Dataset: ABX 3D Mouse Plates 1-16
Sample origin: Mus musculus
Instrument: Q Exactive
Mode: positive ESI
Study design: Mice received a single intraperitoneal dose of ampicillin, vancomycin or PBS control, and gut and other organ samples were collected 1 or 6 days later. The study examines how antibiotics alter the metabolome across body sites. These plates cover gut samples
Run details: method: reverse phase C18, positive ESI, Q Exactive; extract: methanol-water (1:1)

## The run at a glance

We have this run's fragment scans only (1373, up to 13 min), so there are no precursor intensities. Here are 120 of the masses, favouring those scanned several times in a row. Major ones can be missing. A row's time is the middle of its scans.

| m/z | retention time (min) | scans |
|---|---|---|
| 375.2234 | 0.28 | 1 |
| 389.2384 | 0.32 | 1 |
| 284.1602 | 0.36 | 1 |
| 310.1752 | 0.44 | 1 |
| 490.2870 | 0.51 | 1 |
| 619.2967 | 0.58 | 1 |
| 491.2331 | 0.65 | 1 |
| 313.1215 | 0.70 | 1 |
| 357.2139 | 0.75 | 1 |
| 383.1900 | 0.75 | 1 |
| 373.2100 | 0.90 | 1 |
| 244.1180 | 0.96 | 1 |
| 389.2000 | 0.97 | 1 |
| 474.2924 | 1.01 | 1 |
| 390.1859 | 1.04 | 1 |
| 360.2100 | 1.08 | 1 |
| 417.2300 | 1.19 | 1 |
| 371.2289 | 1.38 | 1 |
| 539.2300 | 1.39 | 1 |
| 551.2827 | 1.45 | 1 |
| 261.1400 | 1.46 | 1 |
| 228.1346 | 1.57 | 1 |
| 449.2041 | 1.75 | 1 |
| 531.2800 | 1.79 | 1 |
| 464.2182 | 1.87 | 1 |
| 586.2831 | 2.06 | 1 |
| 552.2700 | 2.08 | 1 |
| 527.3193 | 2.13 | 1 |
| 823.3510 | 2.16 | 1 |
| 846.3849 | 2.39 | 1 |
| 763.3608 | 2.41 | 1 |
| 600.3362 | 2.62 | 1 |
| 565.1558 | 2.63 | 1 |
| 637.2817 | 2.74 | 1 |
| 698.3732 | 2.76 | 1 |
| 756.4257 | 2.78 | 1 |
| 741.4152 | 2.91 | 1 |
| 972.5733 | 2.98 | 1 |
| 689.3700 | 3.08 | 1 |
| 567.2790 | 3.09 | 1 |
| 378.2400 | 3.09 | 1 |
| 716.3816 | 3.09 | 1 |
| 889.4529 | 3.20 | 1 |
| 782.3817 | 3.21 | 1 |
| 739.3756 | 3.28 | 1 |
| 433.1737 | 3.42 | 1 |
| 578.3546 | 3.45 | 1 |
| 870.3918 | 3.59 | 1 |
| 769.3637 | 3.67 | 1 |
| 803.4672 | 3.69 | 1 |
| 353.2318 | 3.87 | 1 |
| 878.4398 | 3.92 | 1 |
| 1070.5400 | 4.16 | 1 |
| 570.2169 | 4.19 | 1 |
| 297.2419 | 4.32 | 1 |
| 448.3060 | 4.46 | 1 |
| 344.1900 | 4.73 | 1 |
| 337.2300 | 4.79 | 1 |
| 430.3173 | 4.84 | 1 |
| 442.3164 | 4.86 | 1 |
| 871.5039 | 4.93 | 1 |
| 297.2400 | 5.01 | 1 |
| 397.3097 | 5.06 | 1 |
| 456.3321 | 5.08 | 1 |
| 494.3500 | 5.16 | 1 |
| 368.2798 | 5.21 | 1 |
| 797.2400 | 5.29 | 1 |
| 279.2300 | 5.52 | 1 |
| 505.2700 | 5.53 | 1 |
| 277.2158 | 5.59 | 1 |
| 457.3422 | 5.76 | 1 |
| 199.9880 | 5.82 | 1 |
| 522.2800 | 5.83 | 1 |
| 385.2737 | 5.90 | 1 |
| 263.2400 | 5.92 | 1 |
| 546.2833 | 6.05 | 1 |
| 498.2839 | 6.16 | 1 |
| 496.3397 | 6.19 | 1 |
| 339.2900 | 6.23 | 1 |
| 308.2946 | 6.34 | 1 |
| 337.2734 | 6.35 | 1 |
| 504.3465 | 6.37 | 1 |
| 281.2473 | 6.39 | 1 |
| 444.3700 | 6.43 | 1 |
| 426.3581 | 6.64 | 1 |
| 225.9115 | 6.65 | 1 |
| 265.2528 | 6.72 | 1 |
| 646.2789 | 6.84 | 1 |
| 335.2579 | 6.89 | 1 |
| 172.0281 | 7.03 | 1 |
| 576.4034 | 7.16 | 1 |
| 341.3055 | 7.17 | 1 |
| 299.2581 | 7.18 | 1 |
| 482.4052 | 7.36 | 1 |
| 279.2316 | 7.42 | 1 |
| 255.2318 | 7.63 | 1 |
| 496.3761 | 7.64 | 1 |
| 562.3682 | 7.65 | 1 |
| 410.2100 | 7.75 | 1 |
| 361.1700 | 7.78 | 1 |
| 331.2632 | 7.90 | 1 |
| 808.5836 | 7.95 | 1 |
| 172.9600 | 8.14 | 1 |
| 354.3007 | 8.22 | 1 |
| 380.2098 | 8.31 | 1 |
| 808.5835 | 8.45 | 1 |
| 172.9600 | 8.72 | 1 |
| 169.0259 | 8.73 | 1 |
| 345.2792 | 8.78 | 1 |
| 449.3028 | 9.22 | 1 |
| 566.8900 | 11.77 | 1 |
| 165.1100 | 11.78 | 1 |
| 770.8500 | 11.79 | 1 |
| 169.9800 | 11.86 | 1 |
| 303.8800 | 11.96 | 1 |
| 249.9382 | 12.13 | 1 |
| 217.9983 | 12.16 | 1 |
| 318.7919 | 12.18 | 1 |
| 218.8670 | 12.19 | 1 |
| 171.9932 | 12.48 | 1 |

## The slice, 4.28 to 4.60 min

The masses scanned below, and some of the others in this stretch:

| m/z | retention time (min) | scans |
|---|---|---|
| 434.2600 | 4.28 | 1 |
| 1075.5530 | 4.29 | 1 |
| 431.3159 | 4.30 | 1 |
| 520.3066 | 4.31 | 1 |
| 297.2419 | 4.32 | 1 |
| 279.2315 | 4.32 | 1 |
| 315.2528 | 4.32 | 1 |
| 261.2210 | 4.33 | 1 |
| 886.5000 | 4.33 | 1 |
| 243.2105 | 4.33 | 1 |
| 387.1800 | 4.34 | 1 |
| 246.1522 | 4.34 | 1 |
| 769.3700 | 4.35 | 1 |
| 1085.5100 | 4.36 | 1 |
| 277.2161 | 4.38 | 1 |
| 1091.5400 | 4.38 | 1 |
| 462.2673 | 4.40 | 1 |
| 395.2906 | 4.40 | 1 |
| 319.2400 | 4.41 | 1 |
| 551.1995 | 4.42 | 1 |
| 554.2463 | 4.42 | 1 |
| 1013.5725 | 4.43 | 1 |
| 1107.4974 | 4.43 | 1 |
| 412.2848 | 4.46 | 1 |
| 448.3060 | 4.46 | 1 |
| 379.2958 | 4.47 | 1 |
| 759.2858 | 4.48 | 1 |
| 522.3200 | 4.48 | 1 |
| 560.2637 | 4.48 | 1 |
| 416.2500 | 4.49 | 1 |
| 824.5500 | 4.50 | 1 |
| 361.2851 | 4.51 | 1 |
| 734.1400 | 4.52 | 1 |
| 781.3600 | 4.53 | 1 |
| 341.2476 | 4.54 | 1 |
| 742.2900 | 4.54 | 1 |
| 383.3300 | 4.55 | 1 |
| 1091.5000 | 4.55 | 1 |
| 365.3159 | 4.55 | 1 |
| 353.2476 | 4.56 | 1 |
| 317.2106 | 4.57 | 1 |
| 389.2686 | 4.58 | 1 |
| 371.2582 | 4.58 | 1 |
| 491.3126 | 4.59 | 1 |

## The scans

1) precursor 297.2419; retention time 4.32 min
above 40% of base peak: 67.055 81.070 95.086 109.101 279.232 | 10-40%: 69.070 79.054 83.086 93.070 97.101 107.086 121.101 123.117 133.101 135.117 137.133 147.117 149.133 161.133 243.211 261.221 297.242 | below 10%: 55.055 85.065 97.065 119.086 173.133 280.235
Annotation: A weak lead: FA 18:1;O2, C18H34O4, [M+H-H2O]+. Confidence 0.55.
Annotated peaks: 297.242 precursor; 279.232 C18H31O2+ (loss of H2O); 261.221 C18H29O+ (loss of 2 H2O); 243.211 C18H27+ (loss of 3 H2O); 161.133 C12H17+; 149.133 C11H17+; 147.117 C11H15+; 137.133 C10H17+; 135.117 C10H15+; 133.101 C10H13+; 123.117 C9H15+; 121.101 C9H13+; 119.086 C9H11+; 109.101 C8H13+; 107.086 C8H11+; 97.101 C7H13+; 97.065 C6H9O+; 95.086 C7H11+; 93.070 C7H9+; 85.065 C5H9O+; 83.086 C6H11+; 81.070 C6H9+; 79.054 C6H7+; 69.070 C5H9+; 67.055 C5H7+; 55.055 C4H7+

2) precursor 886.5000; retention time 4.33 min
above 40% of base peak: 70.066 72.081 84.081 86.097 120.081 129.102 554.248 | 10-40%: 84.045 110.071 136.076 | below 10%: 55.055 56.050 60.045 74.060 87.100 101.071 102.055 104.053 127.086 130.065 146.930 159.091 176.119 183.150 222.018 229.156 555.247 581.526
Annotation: Small ions: 136.076 C8H10NO+, 129.102 C6H13N2O+, 120.081 C8H10N+, 110.071 C5H8N3+, 102.055 C4H8NO2+, 101.071 C4H9N2O+, 86.097 C5H12N+, 84.081 C5H10N+, 84.045 C4H6NO+, 74.060 C3H8NO+, 72.081 C4H10N+, 70.066 C4H8N+, 56.050 C3H6N+, 55.055 C4H7+. Possible markers: 136.076 (tyrosine immonium), 120.081 (phenylalanine immonium), 110.071 (histidine immonium).

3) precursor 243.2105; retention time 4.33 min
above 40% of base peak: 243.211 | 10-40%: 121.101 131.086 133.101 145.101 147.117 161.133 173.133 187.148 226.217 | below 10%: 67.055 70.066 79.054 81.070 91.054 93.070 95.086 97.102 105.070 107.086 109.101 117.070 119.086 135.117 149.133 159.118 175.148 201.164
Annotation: Neutral losses: C3H6 to 201.164, C4H8 to 187.148, C5H8 to 175.148. Small ions: 173.133 C13H17+, 161.133 C12H17+, 159.118 C12H15+, 149.133 C11H17+, 147.117 C11H15+, 145.101 C11H13+, 135.117 C10H15+, 133.101 C10H13+, 131.086 C10H11+, 121.101 C9H13+, 119.086 C9H11+, 117.070 C9H9+, 109.101 C8H13+, 107.086 C8H11+, 105.070 C8H9+, 97.102 C7H13+, 95.086 C7H11+, 93.070 C7H9+, 91.054 C7H7+, 81.070 C6H9+, 79.054 C6H7+, 67.055 C5H7+. Possible markers: 91.054 (benzyl or tropylium).

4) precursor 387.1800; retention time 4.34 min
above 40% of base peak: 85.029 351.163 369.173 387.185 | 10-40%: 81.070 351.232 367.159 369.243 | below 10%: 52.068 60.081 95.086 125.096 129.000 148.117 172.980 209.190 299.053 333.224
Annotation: Small ions: 125.096 C8H13O+, 95.086 C7H11+, 85.029 C4H5O2+, 81.070 C6H9+, 60.081 C3H10N+. Possible markers: 85.029 (the acylcarnitine marker).

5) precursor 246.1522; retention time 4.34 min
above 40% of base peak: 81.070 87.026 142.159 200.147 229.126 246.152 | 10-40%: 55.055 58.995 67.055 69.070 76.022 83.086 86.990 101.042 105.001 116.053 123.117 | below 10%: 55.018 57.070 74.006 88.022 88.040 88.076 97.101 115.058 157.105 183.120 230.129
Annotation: [M+H]+ of C12H23NO2S, probably 2-octyl-1,3-thiazolidine-4-carboxylic acid, CCCCCCCCC1NC(C(=O)O)CS1. Confidence 0.70. Class: Carboxylic acids and derivatives.
Possible structures for C12H23NO2S [M+H]+ (probability): 2-octyl-1,3-thiazolidine-4-carboxylic acid, CCCCCCCCC1NC(C(=O)O)CS1: 70%; other: 30%
Annotated peaks: 246.152 precursor; 229.126 C12H21O2S+ (loss of NH3); 200.147 C11H22NS+ (loss of CH2O2); 183.120 C11H19S+ (loss of CH5NO2); 157.105 C9H17S+ (loss of C3H7NO2); 142.159 C9H20N+; 123.117 C9H15+; 116.053 C5H10NS+; 105.001 C3H5O2S+; 101.042 C5H9S+; 97.101 C7H13+; 88.076 C4H10NO+; 88.040 C3H6NO2+; 87.026 C4H7S+; 86.990 C3H3OS+; 83.086 C6H11+; 81.070 C6H9+; 76.022 C2H6NS+; 69.070 C5H9+; 67.055 C5H7+; 58.995 C2H3S+; 57.070 C4H9+ (piece *CCCC); 55.055 C4H7+; 55.018 C3H3O+

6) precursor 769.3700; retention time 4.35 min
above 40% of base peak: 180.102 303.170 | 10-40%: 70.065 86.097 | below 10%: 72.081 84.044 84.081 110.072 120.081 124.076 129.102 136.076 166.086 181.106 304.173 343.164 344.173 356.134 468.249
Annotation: Small ions: 129.102 C6H13N2O+, 124.076 C7H10NO+, 120.081 C8H10N+, 86.097 C5H12N+, 84.081 C5H10N+, 72.081 C4H10N+, 70.065 C4H8N+. Possible markers: 86.097 (leucine or isoleucine immonium).

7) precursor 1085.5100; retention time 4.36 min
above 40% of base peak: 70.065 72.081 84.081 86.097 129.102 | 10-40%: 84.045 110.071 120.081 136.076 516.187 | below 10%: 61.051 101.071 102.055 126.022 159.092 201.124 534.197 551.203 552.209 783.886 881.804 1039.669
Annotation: Small ions: 159.092 C10H11N2+, 136.076 C8H10NO+, 129.102 C6H13N2O+, 120.081 C8H10N+, 110.071 C5H8N3+, 102.055 C4H8NO2+, 101.071 C4H9N2O+, 86.097 C5H12N+, 84.081 C5H10N+, 84.045 C4H6NO+, 72.081 C4H10N+, 70.065 C4H8N+. Possible markers: 120.081 (phenylalanine immonium), 110.071 (histidine immonium), 86.097 (leucine or isoleucine immonium).

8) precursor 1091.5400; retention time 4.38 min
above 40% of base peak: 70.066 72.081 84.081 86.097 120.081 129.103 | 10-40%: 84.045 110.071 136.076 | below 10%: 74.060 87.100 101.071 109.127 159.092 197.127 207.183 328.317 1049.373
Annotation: Small ions: 159.092 C10H11N2+, 136.076 C8H10NO+, 129.103 C6H13N2O+, 120.081 C8H10N+, 110.071 C5H8N3+, 101.071 C4H9N2O+, 86.097 C5H12N+, 84.081 C5H10N+, 84.045 C4H6NO+, 74.060 C3H8NO+, 72.081 C4H10N+, 70.066 C4H8N+. Possible markers: 136.076 (tyrosine immonium), 120.081 (phenylalanine immonium), 110.071 (histidine immonium).

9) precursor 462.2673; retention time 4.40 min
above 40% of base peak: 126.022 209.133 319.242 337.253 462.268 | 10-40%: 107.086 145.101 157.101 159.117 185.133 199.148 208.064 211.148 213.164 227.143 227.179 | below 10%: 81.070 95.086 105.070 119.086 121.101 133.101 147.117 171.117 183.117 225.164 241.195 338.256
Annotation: Best ion formula, uncertain: C26H40NO4S+. Confidence 0.64.
Annotated peaks: 462.268 precursor; 337.253 C24H33O+; 319.242 C24H31+; 241.195 C18H25+; 227.179 C17H23+; 227.143 C16H19O+; 225.164 C17H21+; 213.164 C16H21+; 211.148 C16H19+; 209.133 C16H17+; 208.064 C7H14NO4S+; 199.148 C15H19+; 185.133 C14H17+; 183.117 C14H15+; 171.117 C13H15+; 159.117 C12H15+; 157.101 C12H13+; 147.117 C11H15+; 145.101 C11H13+; 133.101 C10H13+; 126.022 C2H8NO3S+; 121.101 C9H13+; 119.086 C9H11+; 107.086 C8H11+; 105.070 C8H9+; 95.086 C7H11+; 81.070 C6H9+

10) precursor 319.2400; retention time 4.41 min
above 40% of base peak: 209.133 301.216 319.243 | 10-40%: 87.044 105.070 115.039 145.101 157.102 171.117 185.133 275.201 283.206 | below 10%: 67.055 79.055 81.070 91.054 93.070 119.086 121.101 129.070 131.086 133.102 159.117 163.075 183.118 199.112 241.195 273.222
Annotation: Small ions: 171.117 C13H15+, 159.117 C12H15+, 157.102 C12H13+, 145.101 C11H13+, 133.102 C10H13+, 131.086 C10H11+, 129.070 C10H9+, 121.101 C9H13+, 119.086 C9H11+, 115.039 C5H7O3+, 105.070 C8H9+, 93.070 C7H9+, 91.054 C7H7+, 87.044 C4H7O2+, 81.070 C6H9+, 79.055 C6H7+, 67.055 C5H7+.

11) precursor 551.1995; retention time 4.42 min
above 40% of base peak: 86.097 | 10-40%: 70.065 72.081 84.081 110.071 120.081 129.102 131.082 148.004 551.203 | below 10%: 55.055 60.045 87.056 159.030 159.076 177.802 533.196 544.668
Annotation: Small ions: 159.076 C6H11N2O3+, 131.082 C5H11N2O2+, 129.102 C6H13N2O+, 120.081 C8H10N+, 110.071 C5H8N3+, 87.056 C3H7N2O+, 86.097 C5H12N+, 84.081 C5H10N+, 72.081 C4H10N+, 70.065 C4H8N+, 60.045 C2H6NO+, 55.055 C4H7+. Possible markers: 110.071 (histidine immonium), 86.097 (leucine or isoleucine immonium).

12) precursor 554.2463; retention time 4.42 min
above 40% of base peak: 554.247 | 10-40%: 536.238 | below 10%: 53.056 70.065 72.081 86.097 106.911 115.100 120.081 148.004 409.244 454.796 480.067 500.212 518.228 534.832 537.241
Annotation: Small ions: 120.081 C8H10N+, 86.097 C5H12N+, 72.081 C4H10N+, 70.065 C4H8N+. Possible markers: 86.097 (leucine or isoleucine immonium), 70.065 (proline immonium). Tentative formulas, best first: C27H37N3NaO8+ 0.28.

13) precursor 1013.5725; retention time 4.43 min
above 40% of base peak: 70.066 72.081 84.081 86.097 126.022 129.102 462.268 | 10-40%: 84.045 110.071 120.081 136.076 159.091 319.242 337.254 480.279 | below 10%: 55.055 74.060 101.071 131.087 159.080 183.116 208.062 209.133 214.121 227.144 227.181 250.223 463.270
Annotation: Small ions: 136.076 C8H10NO+, 129.102 C6H13N2O+, 120.081 C8H10N+, 110.071 C5H8N3+, 101.071 C4H9N2O+, 86.097 C5H12N+, 84.081 C5H10N+, 84.045 C4H6NO+, 74.060 C3H8NO+, 72.081 C4H10N+, 70.066 C4H8N+, 55.055 C4H7+. Possible markers: 136.076 (tyrosine immonium), 120.081 (phenylalanine immonium), 110.071 (histidine immonium).

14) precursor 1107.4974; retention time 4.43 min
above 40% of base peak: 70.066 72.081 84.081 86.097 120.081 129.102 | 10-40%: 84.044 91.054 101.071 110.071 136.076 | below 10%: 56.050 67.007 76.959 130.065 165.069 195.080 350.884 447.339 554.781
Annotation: Small ions: 136.076 C8H10NO+, 130.065 C9H8N+, 129.102 C6H13N2O+, 120.081 C8H10N+, 110.071 C5H8N3+, 101.071 C4H9N2O+, 91.054 C7H7+, 86.097 C5H12N+, 84.081 C5H10N+, 84.044 C4H6NO+, 72.081 C4H10N+, 70.066 C4H8N+, 56.050 C3H6N+. Possible markers: 136.076 (tyrosine immonium), 120.081 (phenylalanine immonium), 110.071 (histidine immonium).

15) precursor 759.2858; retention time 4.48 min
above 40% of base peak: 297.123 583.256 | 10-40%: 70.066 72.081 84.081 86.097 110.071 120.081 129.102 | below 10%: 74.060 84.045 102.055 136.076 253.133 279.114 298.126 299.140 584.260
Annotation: Best ion formula, uncertain: C39H43N4O12+. Confidence 0.75.
Annotated peaks: 583.256 C33H35N4O6+; 299.140 C17H19N2O3+; 297.123 C17H17N2O3+; 136.076 C8H10NO+; 129.102 C6H13N2O+; 120.081 C8H10N+; 110.071 C5H8N3+; 86.097 C5H12N+; 84.081 C5H10N+; 84.045 C4H6NO+; 74.060 C3H8NO+; 72.081 C4H10N+; 70.066 C4H8N+

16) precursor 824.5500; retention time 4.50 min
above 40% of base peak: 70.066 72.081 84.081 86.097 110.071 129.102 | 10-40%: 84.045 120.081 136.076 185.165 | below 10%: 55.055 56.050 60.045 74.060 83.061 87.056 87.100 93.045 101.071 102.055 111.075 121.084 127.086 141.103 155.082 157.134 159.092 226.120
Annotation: Small ions: 159.092 C10H11N2+, 155.082 C7H11N2O2+, 136.076 C8H10NO+, 129.102 C6H13N2O+, 120.081 C8H10N+, 110.071 C5H8N3+, 102.055 C4H8NO2+, 86.097 C5H12N+, 84.081 C5H10N+, 84.045 C4H6NO+, 83.061 C4H7N2+, 74.060 C3H8NO+, 72.081 C4H10N+, 70.066 C4H8N+, 60.045 C2H6NO+, 55.055 C4H7+. Possible markers: 120.081 (phenylalanine immonium), 110.071 (histidine immonium), 86.097 (leucine or isoleucine immonium).

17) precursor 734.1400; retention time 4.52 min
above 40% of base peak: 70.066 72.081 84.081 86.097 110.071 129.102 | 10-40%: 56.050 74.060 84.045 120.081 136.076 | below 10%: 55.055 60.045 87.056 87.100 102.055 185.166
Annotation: Small ions: 136.076 C8H10NO+, 129.102 C6H13N2O+, 120.081 C8H10N+, 110.071 C5H8N3+, 102.055 C4H8NO2+, 86.097 C5H12N+, 84.081 C5H10N+, 84.045 C4H6NO+, 74.060 C3H8NO+, 72.081 C4H10N+, 70.066 C4H8N+, 56.050 C3H6N+, 55.055 C4H7+. Possible markers: 136.076 (tyrosine immonium), 120.081 (phenylalanine immonium), 110.071 (histidine immonium).

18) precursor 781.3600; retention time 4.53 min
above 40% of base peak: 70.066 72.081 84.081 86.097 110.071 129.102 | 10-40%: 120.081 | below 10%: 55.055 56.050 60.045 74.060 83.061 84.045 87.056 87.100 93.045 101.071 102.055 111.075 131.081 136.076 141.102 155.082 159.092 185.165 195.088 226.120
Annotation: Small ions: 155.082 C7H11N2O2+, 136.076 C8H10NO+, 129.102 C6H13N2O+, 120.081 C8H10N+, 110.071 C5H8N3+, 102.055 C4H8NO2+, 86.097 C5H12N+, 84.081 C5H10N+, 84.045 C4H6NO+, 74.060 C3H8NO+, 72.081 C4H10N+, 70.066 C4H8N+, 60.045 C2H6NO+, 56.050 C3H6N+, 55.055 C4H7+. Possible markers: 120.081 (phenylalanine immonium), 110.071 (histidine immonium), 86.097 (leucine or isoleucine immonium).

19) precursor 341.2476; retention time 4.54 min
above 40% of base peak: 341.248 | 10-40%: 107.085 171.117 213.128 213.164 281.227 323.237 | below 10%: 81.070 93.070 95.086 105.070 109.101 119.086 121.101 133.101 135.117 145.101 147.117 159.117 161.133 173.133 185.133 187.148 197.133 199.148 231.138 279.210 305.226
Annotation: Composition C23H33O2+; not identified further. Confidence 1.00.
Possible structures for C23H36O4 [M+H-2H2O]+ (probability): CC(CC(=O)O)C1CCC2C3C=CC4CC(O)CCC4(C)C3CC(O)C12C: 11%; CC(CC(=O)O)C1C=CC2C3C(O)CC4CC(O)CCC4(C)C3CCC12C (in silico): 7%; other: 82%
Annotated peaks: 341.248 precursor; 323.237 C23H31O+ (loss of H2O); 305.226 C23H29+ (loss of 2 H2O); 281.227 C21H29+ (loss of C2H4O2); 279.210 C21H27+ (loss of C2H6O2); 231.138 C15H19O2+; 213.164 C16H21+; 213.128 C15H17O+; 199.148 C15H19+; 197.133 C15H17+; 187.148 C14H19+; 185.133 C14H17+; 173.133 C13H17+; 171.117 C13H15+; 161.133 C12H17+; 159.117 C12H15+; 147.117 C11H15+; 145.101 C11H13+; 135.117 C10H15+; 133.101 C10H13+; 121.101 C9H13+; 119.086 C9H11+; 109.101 C8H13+; 107.085 C8H11+; 105.070 C8H9+; 95.086 C7H11+; 93.070 C7H9+; 81.070 C6H9+

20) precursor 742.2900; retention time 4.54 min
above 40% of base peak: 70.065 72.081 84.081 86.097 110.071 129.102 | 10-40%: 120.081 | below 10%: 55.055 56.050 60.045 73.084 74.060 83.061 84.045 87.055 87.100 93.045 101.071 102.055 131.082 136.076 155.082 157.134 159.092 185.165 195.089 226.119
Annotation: Small ions: 155.082 C7H11N2O2+, 136.076 C8H10NO+, 129.102 C6H13N2O+, 120.081 C8H10N+, 110.071 C5H8N3+, 102.055 C4H8NO2+, 86.097 C5H12N+, 84.081 C5H10N+, 84.045 C4H6NO+, 74.060 C3H8NO+, 72.081 C4H10N+, 70.065 C4H8N+, 60.045 C2H6NO+, 56.050 C3H6N+, 55.055 C4H7+. Possible markers: 120.081 (phenylalanine immonium), 110.071 (histidine immonium), 86.097 (leucine or isoleucine immonium).

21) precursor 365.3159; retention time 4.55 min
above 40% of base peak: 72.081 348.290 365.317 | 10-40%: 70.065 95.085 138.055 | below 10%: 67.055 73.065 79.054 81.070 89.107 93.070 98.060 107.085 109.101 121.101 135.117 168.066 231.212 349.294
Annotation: Composition C22H41N2O2+; not identified further. Confidence 0.99.
Annotated peaks: 365.317 precursor; 348.290 C22H38NO2+ (loss of NH3); 231.212 C17H27+; 138.055 C7H8NO2+; 121.101 C9H13+; 107.085 C8H11+; 98.060 C5H8NO+; 95.085 C7H11+; 93.070 C7H9+; 81.070 C6H9+; 72.081 C4H10N+; 70.065 C4H8N+; 67.055 C5H7+

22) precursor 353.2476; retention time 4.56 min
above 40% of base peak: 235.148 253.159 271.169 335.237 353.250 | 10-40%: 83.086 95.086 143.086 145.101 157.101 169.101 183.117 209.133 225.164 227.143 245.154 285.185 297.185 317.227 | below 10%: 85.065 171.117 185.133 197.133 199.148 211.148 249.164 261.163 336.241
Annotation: Composition C24H33O2+; not identified further. Confidence 0.99.
Annotated peaks: 353.250 precursor; 335.237 C24H31O+ (loss of H2O); 317.227 C24H29+ (loss of 2 H2O); 297.185 C20H25O2+ (loss of C4H8); 285.185 C19H25O2+ (loss of C5H8); 271.169 C18H23O2+ (loss of C6H10); 253.159 C18H21O+; 249.164 C19H21+; 245.154 C16H21O2+; 235.148 C18H19+; 227.143 C16H19O+; 225.164 C17H21+; 211.148 C16H19+; 209.133 C16H17+; 199.148 C15H19+; 197.133 C15H17+; 185.133 C14H17+; 183.117 C14H15+; 171.117 C13H15+; 169.101 C13H13+; 157.101 C12H13+; 145.101 C11H13+; 143.086 C11H11+; 95.086 C7H11+; 85.065 C5H9O+; 83.086 C6H11+

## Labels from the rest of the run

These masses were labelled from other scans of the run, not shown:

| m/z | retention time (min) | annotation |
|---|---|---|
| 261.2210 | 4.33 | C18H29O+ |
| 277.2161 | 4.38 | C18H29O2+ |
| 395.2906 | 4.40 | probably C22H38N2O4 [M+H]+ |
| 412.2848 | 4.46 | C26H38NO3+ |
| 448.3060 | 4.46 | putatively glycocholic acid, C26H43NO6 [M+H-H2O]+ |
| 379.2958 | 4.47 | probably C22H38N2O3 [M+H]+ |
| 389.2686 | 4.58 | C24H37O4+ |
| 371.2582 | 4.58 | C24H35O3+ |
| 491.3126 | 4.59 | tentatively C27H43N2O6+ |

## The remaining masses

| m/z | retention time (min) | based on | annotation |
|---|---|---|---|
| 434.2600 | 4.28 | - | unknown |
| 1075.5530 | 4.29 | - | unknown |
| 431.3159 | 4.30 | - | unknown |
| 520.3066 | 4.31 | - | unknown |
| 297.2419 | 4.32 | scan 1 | tentatively FA 18:1;O2, C18H34O4 [M+H-H2O]+ |
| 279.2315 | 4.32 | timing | probably [M+H-2H2O]+ of the molecule that gives 297.2419 (tentatively FA 18:1;O2) |
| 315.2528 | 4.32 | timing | probably [M+H]+ of the molecule that gives 297.2419 (tentatively FA 18:1;O2) |
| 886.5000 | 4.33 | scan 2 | unknown |
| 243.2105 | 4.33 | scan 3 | unknown |
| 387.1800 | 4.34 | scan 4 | unknown |
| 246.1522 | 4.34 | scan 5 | likely 2-octyl-1,3-thiazolidine-4-carboxylic acid, C12H23NO2S [M+H]+ |
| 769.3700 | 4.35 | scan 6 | unknown |
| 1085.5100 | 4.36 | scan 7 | unknown |
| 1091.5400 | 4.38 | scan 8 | unknown |
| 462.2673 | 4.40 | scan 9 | tentatively C26H40NO4S+ |
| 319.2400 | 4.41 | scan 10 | unknown |
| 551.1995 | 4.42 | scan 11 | unknown |
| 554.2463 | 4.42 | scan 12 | unknown |
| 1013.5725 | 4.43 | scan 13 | unknown |
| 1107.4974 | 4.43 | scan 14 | unknown |
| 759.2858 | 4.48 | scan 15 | tentatively C39H43N4O12+ |
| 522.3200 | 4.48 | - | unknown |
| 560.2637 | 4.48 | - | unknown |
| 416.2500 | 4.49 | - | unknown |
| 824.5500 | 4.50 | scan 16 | unknown |
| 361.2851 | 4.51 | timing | probably [M+H-H2O]+ of the molecule that gives 379.2958 (C22H38N2O3) |
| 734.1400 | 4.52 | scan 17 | unknown |
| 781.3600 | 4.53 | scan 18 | unknown |
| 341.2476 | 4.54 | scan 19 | C23H33O2+ |
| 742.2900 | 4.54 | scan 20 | unknown |
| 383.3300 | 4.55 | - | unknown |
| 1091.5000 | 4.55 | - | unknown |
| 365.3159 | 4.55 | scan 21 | C22H41N2O2+ |
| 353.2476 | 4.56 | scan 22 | C24H33O2+ |
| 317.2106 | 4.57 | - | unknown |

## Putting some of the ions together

- At 4.32 min, 3 masses probably come from one molecule, tentatively FA 18:1;O2 (C18H34O4): 297.2419 [M+H-H2O]+, 315.2528 [M+H]+ and 279.2315 [M+H-2H2O]+.
- At 4.47 min, 2 masses probably come from one molecule, C22H38N2O3: 379.2958 [M+H]+ and 361.2851 [M+H-H2O]+.